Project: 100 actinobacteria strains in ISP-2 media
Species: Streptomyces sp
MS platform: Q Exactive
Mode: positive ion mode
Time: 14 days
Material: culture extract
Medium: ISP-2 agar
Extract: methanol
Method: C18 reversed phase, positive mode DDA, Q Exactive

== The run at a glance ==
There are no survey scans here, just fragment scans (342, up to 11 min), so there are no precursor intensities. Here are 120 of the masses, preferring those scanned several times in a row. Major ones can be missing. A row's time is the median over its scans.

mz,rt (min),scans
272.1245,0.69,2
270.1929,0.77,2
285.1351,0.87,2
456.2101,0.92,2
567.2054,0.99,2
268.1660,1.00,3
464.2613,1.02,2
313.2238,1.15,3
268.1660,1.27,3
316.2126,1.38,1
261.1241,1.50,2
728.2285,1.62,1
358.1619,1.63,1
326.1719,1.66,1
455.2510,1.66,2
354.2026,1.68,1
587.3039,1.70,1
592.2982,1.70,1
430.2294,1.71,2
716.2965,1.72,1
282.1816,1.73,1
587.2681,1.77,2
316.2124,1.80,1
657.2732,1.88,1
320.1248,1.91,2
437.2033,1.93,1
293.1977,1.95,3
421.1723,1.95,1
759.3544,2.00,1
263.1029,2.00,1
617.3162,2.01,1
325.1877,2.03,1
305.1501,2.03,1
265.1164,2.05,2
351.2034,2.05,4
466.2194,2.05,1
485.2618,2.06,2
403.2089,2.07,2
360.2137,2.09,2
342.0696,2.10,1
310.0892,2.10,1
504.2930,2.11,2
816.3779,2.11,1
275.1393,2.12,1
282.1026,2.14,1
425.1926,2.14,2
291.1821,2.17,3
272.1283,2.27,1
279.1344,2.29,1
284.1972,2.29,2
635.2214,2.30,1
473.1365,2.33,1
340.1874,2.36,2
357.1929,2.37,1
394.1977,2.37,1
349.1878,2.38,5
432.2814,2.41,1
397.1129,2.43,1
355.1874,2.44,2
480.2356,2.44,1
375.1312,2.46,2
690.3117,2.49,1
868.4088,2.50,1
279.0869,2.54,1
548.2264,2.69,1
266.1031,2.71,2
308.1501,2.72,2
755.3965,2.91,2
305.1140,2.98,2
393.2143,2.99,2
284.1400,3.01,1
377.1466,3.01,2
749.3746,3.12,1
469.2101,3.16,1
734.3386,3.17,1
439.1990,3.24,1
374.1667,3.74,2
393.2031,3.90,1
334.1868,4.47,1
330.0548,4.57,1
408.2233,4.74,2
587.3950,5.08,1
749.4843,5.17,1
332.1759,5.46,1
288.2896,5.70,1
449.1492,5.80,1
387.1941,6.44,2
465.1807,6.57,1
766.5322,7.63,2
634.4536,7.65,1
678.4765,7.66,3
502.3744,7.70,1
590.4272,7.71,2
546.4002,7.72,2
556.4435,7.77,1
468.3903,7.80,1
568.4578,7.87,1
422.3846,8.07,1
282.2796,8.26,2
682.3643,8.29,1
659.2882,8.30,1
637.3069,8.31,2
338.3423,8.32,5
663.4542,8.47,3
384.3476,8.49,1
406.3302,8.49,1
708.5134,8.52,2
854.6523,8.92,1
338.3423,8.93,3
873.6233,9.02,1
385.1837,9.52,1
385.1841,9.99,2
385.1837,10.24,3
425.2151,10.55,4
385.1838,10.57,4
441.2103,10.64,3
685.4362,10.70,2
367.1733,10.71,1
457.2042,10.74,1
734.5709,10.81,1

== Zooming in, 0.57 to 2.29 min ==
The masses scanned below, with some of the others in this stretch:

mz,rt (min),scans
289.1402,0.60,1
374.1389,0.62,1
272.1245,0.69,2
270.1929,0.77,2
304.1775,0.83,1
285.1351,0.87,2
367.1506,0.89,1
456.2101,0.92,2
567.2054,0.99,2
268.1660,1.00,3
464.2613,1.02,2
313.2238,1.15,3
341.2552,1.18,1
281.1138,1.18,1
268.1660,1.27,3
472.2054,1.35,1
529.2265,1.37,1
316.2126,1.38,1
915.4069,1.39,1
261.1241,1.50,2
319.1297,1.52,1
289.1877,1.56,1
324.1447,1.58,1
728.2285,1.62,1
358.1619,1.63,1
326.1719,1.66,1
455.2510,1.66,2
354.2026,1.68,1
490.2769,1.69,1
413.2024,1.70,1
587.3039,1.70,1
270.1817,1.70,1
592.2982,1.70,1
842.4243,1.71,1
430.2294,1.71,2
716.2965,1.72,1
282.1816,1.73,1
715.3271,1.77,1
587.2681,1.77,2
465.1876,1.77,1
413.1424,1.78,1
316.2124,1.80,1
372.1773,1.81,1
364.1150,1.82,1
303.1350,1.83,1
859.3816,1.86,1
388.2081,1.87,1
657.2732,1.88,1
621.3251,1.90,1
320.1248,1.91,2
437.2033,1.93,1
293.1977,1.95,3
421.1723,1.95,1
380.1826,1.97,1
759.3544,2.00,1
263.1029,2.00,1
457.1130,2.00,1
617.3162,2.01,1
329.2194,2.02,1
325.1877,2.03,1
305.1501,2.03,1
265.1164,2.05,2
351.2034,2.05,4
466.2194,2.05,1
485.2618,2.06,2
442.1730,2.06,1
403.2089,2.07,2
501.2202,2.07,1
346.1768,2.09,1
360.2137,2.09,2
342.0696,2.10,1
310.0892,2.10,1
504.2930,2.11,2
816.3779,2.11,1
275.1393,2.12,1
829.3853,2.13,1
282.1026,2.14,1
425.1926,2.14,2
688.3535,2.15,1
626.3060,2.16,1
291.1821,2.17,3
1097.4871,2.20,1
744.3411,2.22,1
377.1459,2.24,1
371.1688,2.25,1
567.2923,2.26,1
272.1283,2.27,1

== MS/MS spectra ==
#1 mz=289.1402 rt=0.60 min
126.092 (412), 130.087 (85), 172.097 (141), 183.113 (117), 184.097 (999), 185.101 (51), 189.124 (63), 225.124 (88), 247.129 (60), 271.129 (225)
Ion C12H21N2O6+, likely [M+H]+ of C12H20N2O6; structure open. (p = 1.00). Class: Carboxylic acids and derivatives.
Structure candidates for C12H20N2O6 [M+H]+, most likely first:
- CC(=O)NC(CCCCNC(=O)CCC(=O)O)C(=O)O (in silico), p=17%
- something else, p=83%
Peak formulas, by exact mass:
- 126.092 C7H12NO+
- 130.087 C6H12NO2+
- 172.097 C8H14NO3+
- 183.113 C9H15N2O2+
- 184.097 C9H14NO3+
- 189.124 C8H17N2O3+
- 225.124 C11H17N2O3+ (CH2O2 + H2O lost)
- 247.129 C10H19N2O5+ (C2H2O lost)
- 271.129 C12H19N2O5+ (H2O lost)

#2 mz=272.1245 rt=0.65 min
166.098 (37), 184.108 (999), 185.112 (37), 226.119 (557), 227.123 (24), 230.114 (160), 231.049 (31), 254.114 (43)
Ion C11H18N3O5+, likely [M+H]+ of C11H17N3O5; structure open. (p = 0.98). Class: Carboxylic acids and derivatives.
Peak formulas, by exact mass:
- 184.108 C8H14N3O2+ (C3H4O3 lost)
- 226.119 C10H16N3O3+ (CH2O2 lost)
- 230.114 C9H16N3O4+ (C2H2O lost)
- 254.114 C11H16N3O4+ (H2O lost)

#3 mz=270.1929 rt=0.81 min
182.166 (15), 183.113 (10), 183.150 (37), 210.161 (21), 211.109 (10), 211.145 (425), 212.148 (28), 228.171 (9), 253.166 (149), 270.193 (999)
Ion C12H24N5O2+, likely [M+H]+ of C12H23N5O2; structure open. (p = 0.99). Class: Carboxylic acids and derivatives.
Structure candidates for C12H23N5O2 [M+H]+, most likely first:
- cyclo(L-Leu-Arg), CC(C)CC1NC(=O)C(CCCNC(=N)N)NC1=O, p=43%
- CCC(C)C1NC(=O)C(CCCNC(=N)N)NC1=O (in silico), p=4%
- something else, p=53%
Peak formulas, by exact mass:
- 183.150 C10H19N2O+ (C2H5N3O lost)
- 210.161 C11H20N3O+ (CH4N2O lost)
- 211.145 C11H19N2O2+ (CH5N3 lost)
- 253.166 C12H21N4O2+ (NH3 lost)
- 270.193 precursor

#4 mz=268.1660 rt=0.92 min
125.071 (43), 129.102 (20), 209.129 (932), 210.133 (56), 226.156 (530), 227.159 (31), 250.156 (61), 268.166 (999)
Ion C13H22N3O3+, likely [M+H]+ of C13H21N3O3; structure open. (p = 0.94). Class: Carboxylic acids and derivatives.
Structure candidates for C13H21N3O3 [M+H]+, most likely first:
- CC(=O)NCCCCC1NC(=O)C2CCCN2C1=O (in silico), p=21%
- something else, p=79%
Peak formulas, by exact mass:
- 125.071 C6H9N2O+
- 209.129 C11H17N2O2+ (C2H5NO lost)
- 226.156 C11H20N3O2+ (C2H2O lost)
- 250.156 C13H20N3O2+ (H2O lost)
- 268.166 precursor

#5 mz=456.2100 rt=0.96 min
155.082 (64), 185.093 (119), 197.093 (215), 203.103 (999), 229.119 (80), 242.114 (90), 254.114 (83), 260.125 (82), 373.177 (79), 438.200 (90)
Ion C19H30N5O8+, likely [M+H]+ of C19H29N5O8; structure open. (p = 0.96).
Peak formulas, by exact mass:
- 155.082 C7H11N2O2+
- 185.093 C8H13N2O3+
- 197.093 C9H13N2O3+
- 203.103 C8H15N2O4+
- 229.119 C10H17N2O4+
- 242.114 C10H16N3O4+
- 254.114 C11H16N3O4+
- 260.125 C10H18N3O5+
- 438.200 C19H28N5O7+ (H2O lost)

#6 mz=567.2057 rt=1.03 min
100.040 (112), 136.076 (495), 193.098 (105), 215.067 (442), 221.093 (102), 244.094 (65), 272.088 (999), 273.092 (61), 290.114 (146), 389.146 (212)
Fragments with one fitting formula: 136.076 C8H10NO+, 100.040 C4H6NO2+. Possible markers: 136.076 (tyrosine immonium).

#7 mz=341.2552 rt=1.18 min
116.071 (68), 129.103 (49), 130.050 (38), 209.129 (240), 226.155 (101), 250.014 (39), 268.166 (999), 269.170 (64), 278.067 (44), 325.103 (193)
Candidate ion formulas, none certain: C17H33N4O3+, score 0.32. Fragments with one fitting formula: 116.071 C5H10NO2+.

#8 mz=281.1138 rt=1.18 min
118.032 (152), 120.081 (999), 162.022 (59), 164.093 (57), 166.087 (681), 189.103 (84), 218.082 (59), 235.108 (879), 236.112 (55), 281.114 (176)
C13H16N2O5, [M+H]+: Asp-Phe or an isomer (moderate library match). NC(CC(=O)O)C(O)=NC(Cc1ccccc1)C(=O)O. Belongs to Organic acids and derivatives / Carboxylic acids and derivatives.
Peak formulas, by exact mass:
- 120.081 C8H10N+
- 166.087 C9H12NO2+
- 235.108 C12H15N2O3+ (CH2O2 lost)
- 281.114 precursor

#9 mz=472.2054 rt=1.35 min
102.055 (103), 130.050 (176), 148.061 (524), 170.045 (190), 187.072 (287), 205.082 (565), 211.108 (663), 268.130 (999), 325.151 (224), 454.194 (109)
Ion C19H30N5O9+, likely [M+H]+ of C19H29N5O9; structure open. (p = 0.99). Class: Polypeptides.
Peak formulas, by exact mass:
- 102.055 C4H8NO2+
- 130.050 C5H8NO3+
- 148.061 C5H10NO4+
- 170.045 C7H8NO4+
- 187.072 C7H11N2O4+
- 205.082 C7H13N2O5+
- 211.108 C10H15N2O3+
- 268.130 C12H18N3O4+
- 325.151 C14H21N4O5+
- 454.194 C19H28N5O8+ (H2O lost)

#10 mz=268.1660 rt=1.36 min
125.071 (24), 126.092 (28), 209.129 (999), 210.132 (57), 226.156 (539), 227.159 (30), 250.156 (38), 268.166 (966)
Ion C13H22N3O3+, likely [M+H]+ of C13H21N3O3; structure open. (p = 0.95). Class: Carboxylic acids and derivatives.
Structure candidates for C13H21N3O3 [M+H]+, most likely first:
- CC(=O)NCCCCC1NC(=O)C2CCCN2C1=O (in silico), p=21%
- something else, p=79%
Peak formulas, by exact mass:
- 209.129 C11H17N2O2+ (C2H5NO lost)
- 226.156 C11H20N3O2+ (C2H2O lost)
- 268.166 precursor

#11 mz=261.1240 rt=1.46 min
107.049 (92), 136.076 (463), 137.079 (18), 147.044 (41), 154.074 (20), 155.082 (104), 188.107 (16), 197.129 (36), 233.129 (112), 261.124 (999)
Tentative: cyclo(tyrosyl-prolyl) (C14H16N2O3, [M+H]+), O=C1C(Cc2ccc(O)cc2)N=C(O)C2CCCN12, or a close isomer. (Organic acids and derivatives > Carboxylic acids and derivatives).
Peak formulas, by exact mass:
- 107.049 C7H7O+
- 136.076 C8H10NO+
- 147.044 C9H7O2+
- 155.082 C7H11N2O2+
- 188.107 C12H14NO+ (C2H3NO2 lost)
- 233.129 C13H17N2O2+ (CO lost)
- 261.124 precursor

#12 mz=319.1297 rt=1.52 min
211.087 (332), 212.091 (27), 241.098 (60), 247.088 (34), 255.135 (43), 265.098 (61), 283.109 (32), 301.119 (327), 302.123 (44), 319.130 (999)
Best ion formula, uncertain: C16H19N2O5+. (p = 0.65).
Peak formulas, by exact mass:
- 211.087 C13H11N2O+
- 241.098 C14H13N2O2+ (C2H6O3 lost)
- 247.088 C16H11N2O+
- 265.098 C16H13N2O2+ (3 H2O lost)
- 283.109 C16H15N2O3+ (2 H2O lost)
- 301.119 C16H17N2O4+ (H2O lost)
- 319.130 precursor

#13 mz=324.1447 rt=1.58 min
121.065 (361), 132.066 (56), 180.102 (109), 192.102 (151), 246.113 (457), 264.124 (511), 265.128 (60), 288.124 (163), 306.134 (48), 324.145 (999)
The ion is C16H22NO6+. (p = 0.94).
Peak formulas, by exact mass:
- 121.065 C8H9O+
- 132.066 C5H10NO3+
- 180.102 C10H14NO2+
- 192.102 C11H14NO2+
- 246.113 C14H16NO3+ (C2H6O3 lost)
- 264.124 C14H18NO4+ (C2H4O2 lost)
- 288.124 C16H18NO4+ (2 H2O lost)
- 306.134 C16H20NO5+ (H2O lost)
- 324.145 precursor

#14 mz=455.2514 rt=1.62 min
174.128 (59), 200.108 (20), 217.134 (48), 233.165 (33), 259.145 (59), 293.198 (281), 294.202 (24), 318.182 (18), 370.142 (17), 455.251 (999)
Neutral losses: C6H10O5 to 293.198. Fragments with one fitting formula: 174.128 C12H16N+.

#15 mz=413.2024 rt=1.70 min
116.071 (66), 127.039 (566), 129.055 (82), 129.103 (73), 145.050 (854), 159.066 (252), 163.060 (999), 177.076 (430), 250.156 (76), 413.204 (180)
Ion C17H33O11+, likely [M+H]+ of C17H32O11; structure open. (p = 0.83).
Structure candidates for C17H32O11 [M+H]+, most likely first:
- COCC1OC(OC)C(OC)C(OC)C1OC1OC(CO)C(OC)C(O)C1O, p=7%
- CCCCCOC1OC(CO)C(OC2OC(CO)C(O)C(O)C2O)C(O)C1O, p=6%
- something else, p=87%
Peak formulas, by exact mass:
- 127.039 C6H7O3+
- 129.055 C6H9O3+
- 145.050 C6H9O4+
- 159.066 C7H11O4+
- 163.060 C6H11O5+
- 177.076 C7H13O5+
- 413.204 precursor

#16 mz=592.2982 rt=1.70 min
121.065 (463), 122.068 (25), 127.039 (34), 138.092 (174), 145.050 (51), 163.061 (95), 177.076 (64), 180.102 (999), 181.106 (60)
Fragments with one fitting formula: 138.092 C8H12NO+, 121.065 C8H9O+.

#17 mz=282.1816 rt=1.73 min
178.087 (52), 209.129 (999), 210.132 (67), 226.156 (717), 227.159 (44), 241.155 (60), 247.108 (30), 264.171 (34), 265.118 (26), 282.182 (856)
Ion C14H24N3O3+, likely [M+H]+ of C14H23N3O3; structure open. (p = 0.84).
Peak formulas, by exact mass:
- 178.087 C10H12NO2+
- 209.129 C11H17N2O2+ (C3H7NO lost)
- 226.156 C11H20N3O2+ (C3H4O lost)
- 241.155 C12H21N2O3+ (C2H3N lost)
- 282.182 precursor

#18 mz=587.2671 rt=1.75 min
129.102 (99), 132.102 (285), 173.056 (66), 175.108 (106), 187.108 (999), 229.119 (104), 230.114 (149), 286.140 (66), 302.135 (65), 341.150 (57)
Fragments with one fitting formula: 132.102 C6H14NO2+, 129.102 C6H13N2O+.

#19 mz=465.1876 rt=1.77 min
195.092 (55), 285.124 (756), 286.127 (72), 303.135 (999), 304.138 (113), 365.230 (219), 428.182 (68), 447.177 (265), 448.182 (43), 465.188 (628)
Ion C22H29N2O9+, likely [M+H]+ of C22H28N2O9; structure open. (p = 0.97). Class: Harmala alkaloids.
Peak formulas, by exact mass:
- 195.092 C13H11N2+
- 285.124 C16H17N2O3+
- 303.135 C16H19N2O4+
- 447.177 C22H27N2O8+ (H2O lost)
- 465.188 precursor

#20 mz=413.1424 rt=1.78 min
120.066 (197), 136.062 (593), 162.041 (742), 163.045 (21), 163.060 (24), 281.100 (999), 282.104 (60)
Level 2: N6-Threonylcarbamoyladenosine | C15H20N6O8 | [M+H]+ | CC(O)C(NC(=O)Nc1ncnc2c1ncn2C1OC(CO)C(O)C1O)C(=O)O. (Purine nucleosides).
Peak formulas, by exact mass:
- 120.066 C4H10NO3+ (piece *NC(C(=O)O)C(C)O)
- 136.062 C5H6N5+ protonated adenine
- 162.041 C6H4N5O+
- 281.100 C10H13N6O4+ (piece *n1cnc2c(NC(=O)NC(C(=O)O)C(C)O)ncnc21)

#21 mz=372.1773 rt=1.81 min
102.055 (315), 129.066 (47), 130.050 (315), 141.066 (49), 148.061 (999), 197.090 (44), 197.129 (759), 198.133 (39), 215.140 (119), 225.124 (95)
Ion C16H26N3O7+, likely [M+H]+ of C16H25N3O7; structure open. (p = 0.89). Class: Polypeptides.
Structure candidates for C16H25N3O7 [M+H]+, most likely first:
- CC(C)CC(NC(=O)C1CCC(=O)N1)C(=O)NC(CCC(=O)O)C(=O)O (in silico), p=11%
- CCC(C)C(NC(=O)C1CCC(=O)N1)C(=O)NC(CCC(=O)O)C(=O)O (in silico), p=3%
- something else, p=86%
Peak formulas, by exact mass:
- 102.055 C4H8NO2+
- 129.066 C5H9N2O2+
- 130.050 C5H8NO3+
- 141.066 C6H9N2O2+
- 148.061 C5H10NO4+
- 197.129 C10H17N2O2+
- 215.140 C10H19N2O3+
- 225.124 C11H17N2O3+

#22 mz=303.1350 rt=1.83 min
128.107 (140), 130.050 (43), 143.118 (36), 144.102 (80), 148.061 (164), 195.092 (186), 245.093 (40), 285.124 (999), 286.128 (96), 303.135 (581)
The ion is C16H19N2O4+. (p = 0.99).
Structure candidates for C16H18N2O4 [M+H]+, most likely first:
- Aspergillspin B, OCC(O)C(O)CC(O)c1nccc2c1[nH]c1ccccc12, p=39%
- something else, p=61%
Peak formulas, by exact mass:
- 128.107 C7H14NO+
- 130.050 C5H8NO3+
- 144.102 C7H14NO2+
- 148.061 C5H10NO4+
- 195.092 C13H11N2+
- 285.124 C16H17N2O3+ (H2O lost)
- 303.135 precursor

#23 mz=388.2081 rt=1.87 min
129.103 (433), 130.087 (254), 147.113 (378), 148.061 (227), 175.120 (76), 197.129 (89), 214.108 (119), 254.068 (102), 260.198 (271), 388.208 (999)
Ion C17H30N3O7+, likely [M+H]+ of C17H29N3O7; structure open. (p = 0.91).
Peak formulas, by exact mass:
- 129.103 C6H13N2O+
- 130.087 C6H12NO2+
- 147.113 C6H15N2O2+
- 148.061 C5H10NO4+
- 197.129 C10H17N2O2+
- 214.108 C10H16NO4+
- 260.198 C12H26N3O3+
- 388.208 precursor

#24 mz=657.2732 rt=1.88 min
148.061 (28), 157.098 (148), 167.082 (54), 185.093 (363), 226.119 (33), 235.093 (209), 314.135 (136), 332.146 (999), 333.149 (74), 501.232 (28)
The ion is C27H41N6O13+. (p = 0.96). Class: Peptidomimetics.
Peak formulas, by exact mass:
- 157.098 C7H13N2O2+
- 167.082 C8H11N2O2+
- 185.093 C8H13N2O3+
- 314.135 C13H20N3O6+
- 332.146 C13H22N3O7+

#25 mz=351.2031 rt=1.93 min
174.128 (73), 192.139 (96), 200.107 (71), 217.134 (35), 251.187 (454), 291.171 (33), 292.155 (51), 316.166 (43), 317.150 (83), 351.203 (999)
Ion C17H27N4O4+, likely [M+H]+ of C17H26N4O4; structure open. (p = 0.83).
Structure candidates for C17H26N4O4 [M+H]+, most likely first:
- NC(N)=NCCCC(O)C(Cc1ccccc1)NC(=O)CCC(=O)O (in silico), p=21%
- something else, p=79%
Peak formulas, by exact mass:
- 174.128 C12H16N+
- 192.139 C12H18NO+
- 200.107 C13H14NO+
- 217.134 C13H17N2O+
- 251.187 C13H23N4O+
- 291.171 C16H23N2O3+ (CH4N2O lost)
- 292.155 C16H22NO4+ (CH5N3 lost)
- 316.166 C17H22N3O3+ (H2O + NH3 lost)
- 351.203 precursor

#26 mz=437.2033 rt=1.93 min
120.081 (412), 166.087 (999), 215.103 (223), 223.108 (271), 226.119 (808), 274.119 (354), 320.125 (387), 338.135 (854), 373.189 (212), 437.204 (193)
Ion C20H29N4O7+, likely [M+H]+ of C20H28N4O7; structure open. (p = 0.99).
Peak formulas, by exact mass:
- 120.081 C8H10N+
- 166.087 C9H12NO2+
- 215.103 C9H15N2O4+
- 223.108 C11H15N2O3+
- 226.119 C10H16N3O3+
- 274.119 C14H16N3O3+
- 320.125 C15H18N3O5+
- 338.135 C15H20N3O6+ (C5H9NO lost)
- 373.189 C19H25N4O4+ (CH2O2 + H2O lost)
- 437.204 precursor

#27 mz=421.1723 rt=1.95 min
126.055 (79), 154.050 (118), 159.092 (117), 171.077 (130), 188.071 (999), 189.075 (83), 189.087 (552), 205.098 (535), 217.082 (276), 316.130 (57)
Ion C19H25N4O7+, likely [M+H]+ of C19H24N4O7; structure open. (p = 0.96).
Structure candidates for C19H24N4O7 [M+H]+, most likely first:
- NC(CO)C(=O)NC(CCC(=O)O)C(=O)NC(Cc1c[nH]c2ccccc12)C(=O)O, p=14%
- CC(O)C(N)C(=O)NC(CC(=O)O)C(=O)NC(Cc1c[nH]c2ccccc12)C(=O)O, p=4%
- CC(O)C(NC(=O)C(N)CC(=O)O)C(=O)NC(Cc1c[nH]c2ccccc12)C(=O)O, p=3%
- something else, p=79%
Peak formulas, by exact mass:
- 126.055 C6H8NO2+
- 154.050 C7H8NO3+
- 159.092 C10H11N2+
- 171.077 C7H11N2O3+
- 188.071 C11H10NO2+
- 189.087 C7H13N2O4+
- 205.098 C11H13N2O2+
- 217.082 C8H13N2O5+
- 316.130 C16H18N3O4+

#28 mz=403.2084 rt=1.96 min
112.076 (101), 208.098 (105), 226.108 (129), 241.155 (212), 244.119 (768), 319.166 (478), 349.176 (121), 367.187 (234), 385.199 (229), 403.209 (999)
Ion C18H31N2O8+, likely [M+H]+ of C18H30N2O8; structure open. (p = 0.90). Class: Carboxylic acids and derivatives.
Peak formulas, by exact mass:
- 112.076 C6H10NO+
- 208.098 C11H14NO3+
- 226.108 C11H16NO4+
- 241.155 C12H21N2O3+
- 244.119 C11H18NO5+
- 319.166 C17H23N2O4+
- 349.176 C18H25N2O5+ (3 H2O lost)
- 367.187 C18H27N2O6+ (2 H2O lost)
- 385.199 C18H29N2O7+ (H2O lost)
- 403.209 precursor

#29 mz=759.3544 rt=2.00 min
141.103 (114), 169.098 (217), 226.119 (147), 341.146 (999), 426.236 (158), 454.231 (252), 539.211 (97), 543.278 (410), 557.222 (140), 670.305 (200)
Best ion formula, uncertain: C36H51N6O12+. This ion alone may not settle the call. (p = 0.67).
Peak formulas, by exact mass:
- 141.103 C7H13N2O+
- 169.098 C8H13N2O2+
- 226.119 C10H16N3O3+
- 341.146 C14H21N4O6+
- 454.231 C20H32N5O7+
- 670.305 C33H44N5O10+ (C3H7NO2 lost)

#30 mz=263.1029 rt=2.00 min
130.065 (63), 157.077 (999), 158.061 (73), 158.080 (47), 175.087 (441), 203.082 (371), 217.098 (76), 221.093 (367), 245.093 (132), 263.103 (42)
Ion C13H15N2O4+, likely [M+H]+ of C13H14N2O4; structure open. (p = 0.98). Class: Indoles and derivatives.
Structure candidates for C13H14N2O4 [M+H]+, most likely first:
- CC(=O)N1C(C(=O)O)CC2(O)c3ccccc3NC12, p=40%
- 2-acetamido-3-(2-oxo-1,3-dihydroindol-3-yl)propanoic acid, CC(=O)NC(CC1C(=O)Nc2ccccc21)C(=O)O, p=16%
- something else, p=44%
Peak formulas, by exact mass:
- 130.065 C9H8N+
- 157.077 C10H9N2+
- 158.061 C10H8NO+
- 175.087 C10H11N2O+ (C3H4O3 lost)
- 203.082 C11H11N2O2+ (C2H4O2 lost)
- 217.098 C12H13N2O2+ (CH2O2 lost)
- 221.093 C11H13N2O3+ (C2H2O lost)
- 245.093 C13H13N2O3+ (H2O lost)
- 263.103 precursor

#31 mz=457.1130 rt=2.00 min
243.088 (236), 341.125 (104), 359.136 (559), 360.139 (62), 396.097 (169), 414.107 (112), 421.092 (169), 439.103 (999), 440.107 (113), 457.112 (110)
Formula C17H21N4O9P, ion [M+H]+. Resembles flavin mononucleotide (c1(C)cc2nc3c(O)nc(=O)nc-3n(CC(O)C(O)C(O)COP(=O)(O)O)c2cc1C) but not peak for peak; possibly an isomer. Class: Flavin nucleotides.
Peak formulas, by exact mass:
- 341.125 C15H22N2O5P+
- 359.136 C17H19N4O5+ (H3PO4 lost)
- 396.097 C16H19N3O7P+ (CH3NO2 lost)
- 421.092 C17H18N4O7P+ (2 H2O lost)
- 439.103 C17H20N4O8P+ (H2O lost)
- 457.112 precursor

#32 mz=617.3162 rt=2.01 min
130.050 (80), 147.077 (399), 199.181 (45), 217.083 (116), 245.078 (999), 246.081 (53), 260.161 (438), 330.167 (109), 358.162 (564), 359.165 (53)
Ion C26H45N6O11+, likely [M+H]+ of C26H44N6O11; structure open. (p = 0.99).
Peak formulas, by exact mass:
- 130.050 C5H8NO3+
- 147.077 C5H11N2O3+
- 199.181 C11H23N2O+
- 260.161 C11H22N3O4+
- 330.167 C14H24N3O6+
- 358.162 C15H24N3O7+

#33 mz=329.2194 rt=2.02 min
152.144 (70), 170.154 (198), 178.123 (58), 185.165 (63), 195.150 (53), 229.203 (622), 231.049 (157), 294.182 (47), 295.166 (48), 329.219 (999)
Candidate ion formulas, none certain: C15H29N4O4+, score 0.70. If right, neutral C15H28N4O4, [M+H]+. If C15H29N4O4+: fragment formulas: 294.182 C15H24N3O3+, 229.203 C11H25N4O+, 195.150 C11H19N2O+, 185.165 C10H21N2O+, 178.123 C11H16NO+, 170.154 C10H20NO+, 152.144 C10H18N+.

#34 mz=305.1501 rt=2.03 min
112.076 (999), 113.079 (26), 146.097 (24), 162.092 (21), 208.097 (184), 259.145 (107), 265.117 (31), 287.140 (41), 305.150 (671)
Ion C16H21N2O4+, likely [M+H]+ of C16H20N2O4; structure open. (p = 0.97). Class: Carboxylic acids and derivatives.
Structure candidates for C16H20N2O4 [M+H]+, most likely first:
- CC(=O)N1CCCC1C(=O)NC(Cc1ccccc1)C(=O)O, p=23%
- CC(=O)NC(Cc1ccccc1)C(=O)N1CCCC1C(=O)O, p=4%
- something else, p=73%
Peak formulas, by exact mass:
- 112.076 C6H10NO+
- 208.097 C11H14NO3+ (C5H7NO lost)
- 259.145 C15H19N2O2+ (CH2O2 lost)
- 287.140 C16H19N2O3+ (H2O lost)
- 305.150 precursor

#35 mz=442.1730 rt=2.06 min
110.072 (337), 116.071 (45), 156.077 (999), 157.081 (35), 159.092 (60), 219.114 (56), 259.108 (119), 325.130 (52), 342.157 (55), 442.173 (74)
Best ion formula, uncertain: C21H24N5O6+. (p = 0.63). Class: Carboxylic acids and derivatives.
Peak formulas, by exact mass:
- 110.072 C5H8N3+
- 116.071 C5H10NO2+
- 156.077 C6H10N3O2+
- 159.092 C10H11N2+
- 219.114 C12H15N2O2+
- 259.108 C14H15N2O3+
- 325.130 C17H17N4O3+
- 342.157 C17H20N5O3+
- 442.173 precursor

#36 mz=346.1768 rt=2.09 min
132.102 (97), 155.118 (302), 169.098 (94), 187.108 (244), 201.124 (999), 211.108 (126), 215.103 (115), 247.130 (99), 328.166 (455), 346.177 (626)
Ion C18H24N3O4+, likely [M+H]+ of C18H23N3O4; structure open. (p = 0.93). Class: Carboxylic acids and derivatives.
Peak formulas, by exact mass:
- 132.102 C6H14NO2+
- 155.118 C8H15N2O+
- 169.098 C8H13N2O2+
- 187.108 C8H15N2O3+
- 201.124 C9H17N2O3+
- 211.108 C10H15N2O3+
- 215.103 C9H15N2O4+
- 328.166 C18H22N3O3+ (H2O lost)
- 346.177 precursor

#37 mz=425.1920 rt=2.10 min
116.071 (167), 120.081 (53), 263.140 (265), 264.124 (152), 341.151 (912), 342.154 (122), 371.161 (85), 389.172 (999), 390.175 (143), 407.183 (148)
Ion C20H29N2O8+, likely [M+H]+ of C20H28N2O8; structure open. (p = 0.98). Class: Carboxylic acids and derivatives.
Structure candidates for C20H28N2O8 [M+H]+, most likely first:
- O=C(CNC(Cc1ccccc1)C(=O)N1CCCC1C(=O)O)C(O)C(O)C(O)CO (in silico), p=16%
- O=C(O)C1CCCN1C(=O)C(Cc1ccccc1)NCC1(O)OC(CO)C(O)C1O (in silico), p=3%
- something else, p=81%
Peak formulas, by exact mass:
- 116.071 C5H10NO2+
- 120.081 C8H10N+
- 263.140 C14H19N2O3+
- 264.124 C14H18NO4+
- 341.151 C19H21N2O4+
- 371.161 C20H23N2O5+ (3 H2O lost)
- 389.172 C20H25N2O6+ (2 H2O lost)
- 407.183 C20H27N2O7+ (H2O lost)

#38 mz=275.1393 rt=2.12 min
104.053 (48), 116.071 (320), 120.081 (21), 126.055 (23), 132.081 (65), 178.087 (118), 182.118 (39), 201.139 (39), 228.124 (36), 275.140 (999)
Ion C15H19N2O3+, likely [M+H]+ of C15H18N2O3; structure open. (p = 0.88).
Structure candidates for C15H18N2O3 [M+H]+, most likely first:
- O=C(O)C1CCCN1C(=O)C1Cc2ccccc2CN1, p=31%
- something else, p=69%
Peak formulas, by exact mass:
- 116.071 C5H10NO2+
- 120.081 C8H10N+
- 126.055 C6H8NO2+
- 132.081 C9H10N+
- 178.087 C10H12NO2+ (C5H7NO lost)
- 182.118 C10H16NO2+ (C5H3NO lost)
- 201.139 C13H17N2+ (C2H2O3 lost)
- 275.140 precursor

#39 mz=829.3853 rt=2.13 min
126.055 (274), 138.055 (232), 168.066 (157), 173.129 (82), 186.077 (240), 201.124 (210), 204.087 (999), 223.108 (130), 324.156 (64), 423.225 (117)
Fragments with one fitting formula: 168.066 C8H10NO3+, 138.055 C7H8NO2+, 126.055 C6H8NO2+.

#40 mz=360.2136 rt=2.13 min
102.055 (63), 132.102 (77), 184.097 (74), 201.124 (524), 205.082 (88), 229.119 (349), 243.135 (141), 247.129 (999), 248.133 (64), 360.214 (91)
Ion C16H30N3O6+, likely [M+H]+ of C16H29N3O6; structure open. (p = 0.97).
Peak formulas, by exact mass:
- 102.055 C4H8NO2+
- 132.102 C6H14NO2+
- 184.097 C9H14NO3+
- 201.124 C9H17N2O3+
- 205.082 C7H13N2O5+
- 229.119 C10H17N2O4+
- 243.135 C11H19N2O4+
- 247.129 C10H19N2O5+
- 360.214 precursor

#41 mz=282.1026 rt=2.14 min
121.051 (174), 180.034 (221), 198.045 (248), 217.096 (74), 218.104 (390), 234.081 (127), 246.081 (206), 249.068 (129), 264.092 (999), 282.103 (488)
Ion C11H16N5O2S+, likely [M+H]+ of C11H15N5O2S; structure open. (p = 0.99). Class: Imidazopyrimidines.
Structure candidates for C11H15N5O2S [M+H]+, most likely first:
- CC(=CCNc1nc(S(C)=O)nc2nc[nH]c12)CO (in silico), p=16%
- something else, p=84%
Peak formulas, by exact mass:
- 121.051 C5H5N4+
- 180.034 C6H6N5S+
- 198.045 C6H8N5OS+ (C5H8O lost)
- 218.104 C10H12N5O+ (CH4OS lost)
- 234.081 C10H12N5S+ (CH4O2 lost)
- 246.081 C11H12N5S+ (2 H2O lost)
- 249.068 C10H11N5OS+•
- 264.092 C11H14N5OS+ (H2O lost)
- 282.103 precursor

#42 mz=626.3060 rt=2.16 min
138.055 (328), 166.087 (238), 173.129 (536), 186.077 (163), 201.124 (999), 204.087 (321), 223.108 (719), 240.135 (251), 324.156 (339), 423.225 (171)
Neutral losses: C8H13NO5 to 423.225. Fragments with one fitting formula: 138.055 C7H8NO2+.

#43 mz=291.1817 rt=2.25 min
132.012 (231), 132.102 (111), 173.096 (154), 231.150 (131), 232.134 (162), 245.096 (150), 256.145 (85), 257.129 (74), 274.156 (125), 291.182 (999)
Ion C15H23N4O2+, likely [M+H]+ of C15H22N4O2; structure open. (p = 0.90).
Peak formulas, by exact mass:
- 132.102 C6H14NO2+
- 173.096 C12H13O+
- 231.150 C14H19N2O+ (CH4N2O lost)
- 232.134 C14H18NO2+ (CH5N3 lost)
- 256.145 C15H18N3O+ (H2O + NH3 lost)
- 274.156 C15H20N3O2+ (NH3 lost)
- 291.182 precursor

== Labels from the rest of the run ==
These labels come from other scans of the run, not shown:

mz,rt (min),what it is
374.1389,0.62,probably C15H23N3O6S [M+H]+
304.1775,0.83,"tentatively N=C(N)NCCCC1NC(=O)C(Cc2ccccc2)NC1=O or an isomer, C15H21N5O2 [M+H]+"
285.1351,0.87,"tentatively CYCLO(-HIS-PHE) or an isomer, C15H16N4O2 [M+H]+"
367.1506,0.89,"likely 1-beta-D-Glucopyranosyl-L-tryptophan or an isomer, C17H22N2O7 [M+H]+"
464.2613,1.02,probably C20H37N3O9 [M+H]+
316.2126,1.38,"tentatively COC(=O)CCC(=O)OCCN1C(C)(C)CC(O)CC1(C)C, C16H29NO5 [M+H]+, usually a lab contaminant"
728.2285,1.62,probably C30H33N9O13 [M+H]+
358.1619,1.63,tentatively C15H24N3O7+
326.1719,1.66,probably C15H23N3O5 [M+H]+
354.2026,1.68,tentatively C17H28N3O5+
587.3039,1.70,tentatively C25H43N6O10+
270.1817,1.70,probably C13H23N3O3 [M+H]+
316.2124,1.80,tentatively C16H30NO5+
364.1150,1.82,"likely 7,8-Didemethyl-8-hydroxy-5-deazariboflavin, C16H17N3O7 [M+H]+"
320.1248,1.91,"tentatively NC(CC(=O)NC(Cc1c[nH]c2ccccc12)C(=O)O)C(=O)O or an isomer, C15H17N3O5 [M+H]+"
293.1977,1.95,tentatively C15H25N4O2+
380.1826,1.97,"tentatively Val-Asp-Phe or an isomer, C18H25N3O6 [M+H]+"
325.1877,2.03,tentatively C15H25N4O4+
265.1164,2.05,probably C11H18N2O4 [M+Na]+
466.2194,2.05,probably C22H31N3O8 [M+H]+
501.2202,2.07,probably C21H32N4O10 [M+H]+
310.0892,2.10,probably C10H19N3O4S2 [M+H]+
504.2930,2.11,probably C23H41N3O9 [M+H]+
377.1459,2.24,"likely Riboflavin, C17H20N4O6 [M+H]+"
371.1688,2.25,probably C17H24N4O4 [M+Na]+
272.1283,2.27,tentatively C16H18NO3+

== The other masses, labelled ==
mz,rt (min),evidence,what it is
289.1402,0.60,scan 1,probably C12H20N2O6 [M+H]+
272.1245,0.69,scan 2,probably C11H17N3O5 [M+H]+
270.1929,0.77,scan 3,probably C12H23N5O2 [M+H]+
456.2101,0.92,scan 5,probably C19H29N5O8 [M+H]+
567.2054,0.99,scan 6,unlabelled
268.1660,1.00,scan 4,probably C13H21N3O3 [M+H]+
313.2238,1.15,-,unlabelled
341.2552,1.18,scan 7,unlabelled
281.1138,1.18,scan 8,"tentatively Asp-Phe or an isomer, C13H16N2O5 [M+H]+"
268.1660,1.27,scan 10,probably C13H21N3O3 [M+H]+
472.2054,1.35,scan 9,probably C19H29N5O9 [M+H]+
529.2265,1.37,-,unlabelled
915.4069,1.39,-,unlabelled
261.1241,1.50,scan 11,"tentatively cyclo(tyrosyl-prolyl) or an isomer, C14H16N2O3 [M+H]+"
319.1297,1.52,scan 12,tentatively C16H19N2O5+
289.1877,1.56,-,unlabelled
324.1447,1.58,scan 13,C16H22NO6+
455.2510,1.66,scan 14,unlabelled
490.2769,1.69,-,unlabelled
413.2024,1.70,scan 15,probably C17H32O11 [M+H]+
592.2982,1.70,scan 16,unlabelled
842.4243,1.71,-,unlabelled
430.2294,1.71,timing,probably [M+NH4]+ of the molecule that gives 413.2024 (C17H32O11)
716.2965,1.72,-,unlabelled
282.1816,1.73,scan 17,probably C14H23N3O3 [M+H]+
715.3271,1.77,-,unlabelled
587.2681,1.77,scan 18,unlabelled
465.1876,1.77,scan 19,probably C22H28N2O9 [M+H]+
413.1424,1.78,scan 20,"putatively N6-Threonylcarbamoyladenosine, C15H20N6O8 [M+H]+"
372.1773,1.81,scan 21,probably C16H25N3O7 [M+H]+
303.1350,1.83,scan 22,C16H19N2O4+
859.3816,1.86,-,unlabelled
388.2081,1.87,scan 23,probably C17H29N3O7 [M+H]+
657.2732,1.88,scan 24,C27H41N6O13+
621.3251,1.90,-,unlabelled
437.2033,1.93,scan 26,probably C20H28N4O7 [M+H]+
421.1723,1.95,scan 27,probably C19H24N4O7 [M+H]+
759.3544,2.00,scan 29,tentatively C36H51N6O12+
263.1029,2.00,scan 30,probably C13H14N2O4 [M+H]+
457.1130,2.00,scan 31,"tentatively flavin mononucleotide or an isomer, C17H21N4O9P [M+H]+"
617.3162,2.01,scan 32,probably C26H44N6O11 [M+H]+
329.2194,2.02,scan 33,unlabelled
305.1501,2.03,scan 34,probably C16H20N2O4 [M+H]+
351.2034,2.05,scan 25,probably C17H26N4O4 [M+H]+
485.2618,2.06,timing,probably [2M+H]+ of the molecule that gives 265.1164 (C11H18N2O4)
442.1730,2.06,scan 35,tentatively C21H24N5O6+
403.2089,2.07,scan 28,probably C18H30N2O8 [M+H]+
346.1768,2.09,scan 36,probably C18H23N3O4 [M+H]+
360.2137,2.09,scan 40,probably C16H29N3O6 [M+H]+
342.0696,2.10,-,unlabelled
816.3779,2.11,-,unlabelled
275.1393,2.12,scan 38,probably C15H18N2O3 [M+H]+
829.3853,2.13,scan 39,unlabelled
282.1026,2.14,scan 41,probably C11H15N5O2S [M+H]+
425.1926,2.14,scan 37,probably C20H28N2O8 [M+H]+
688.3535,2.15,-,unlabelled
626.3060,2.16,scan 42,unlabelled
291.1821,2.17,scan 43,probably C15H22N4O2 [M+H]+
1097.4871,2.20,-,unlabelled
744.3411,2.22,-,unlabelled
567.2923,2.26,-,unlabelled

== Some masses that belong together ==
- At 1.70 min, 2 masses probably come from one molecule, C17H32O11: 413.2024 [M+H]+ and 430.2294 [M+NH4]+.
- At 2.05 min, 2 masses probably come from one molecule, C11H18N2O4: 265.1164 [M+Na]+ and 485.2618 [2M+H]+.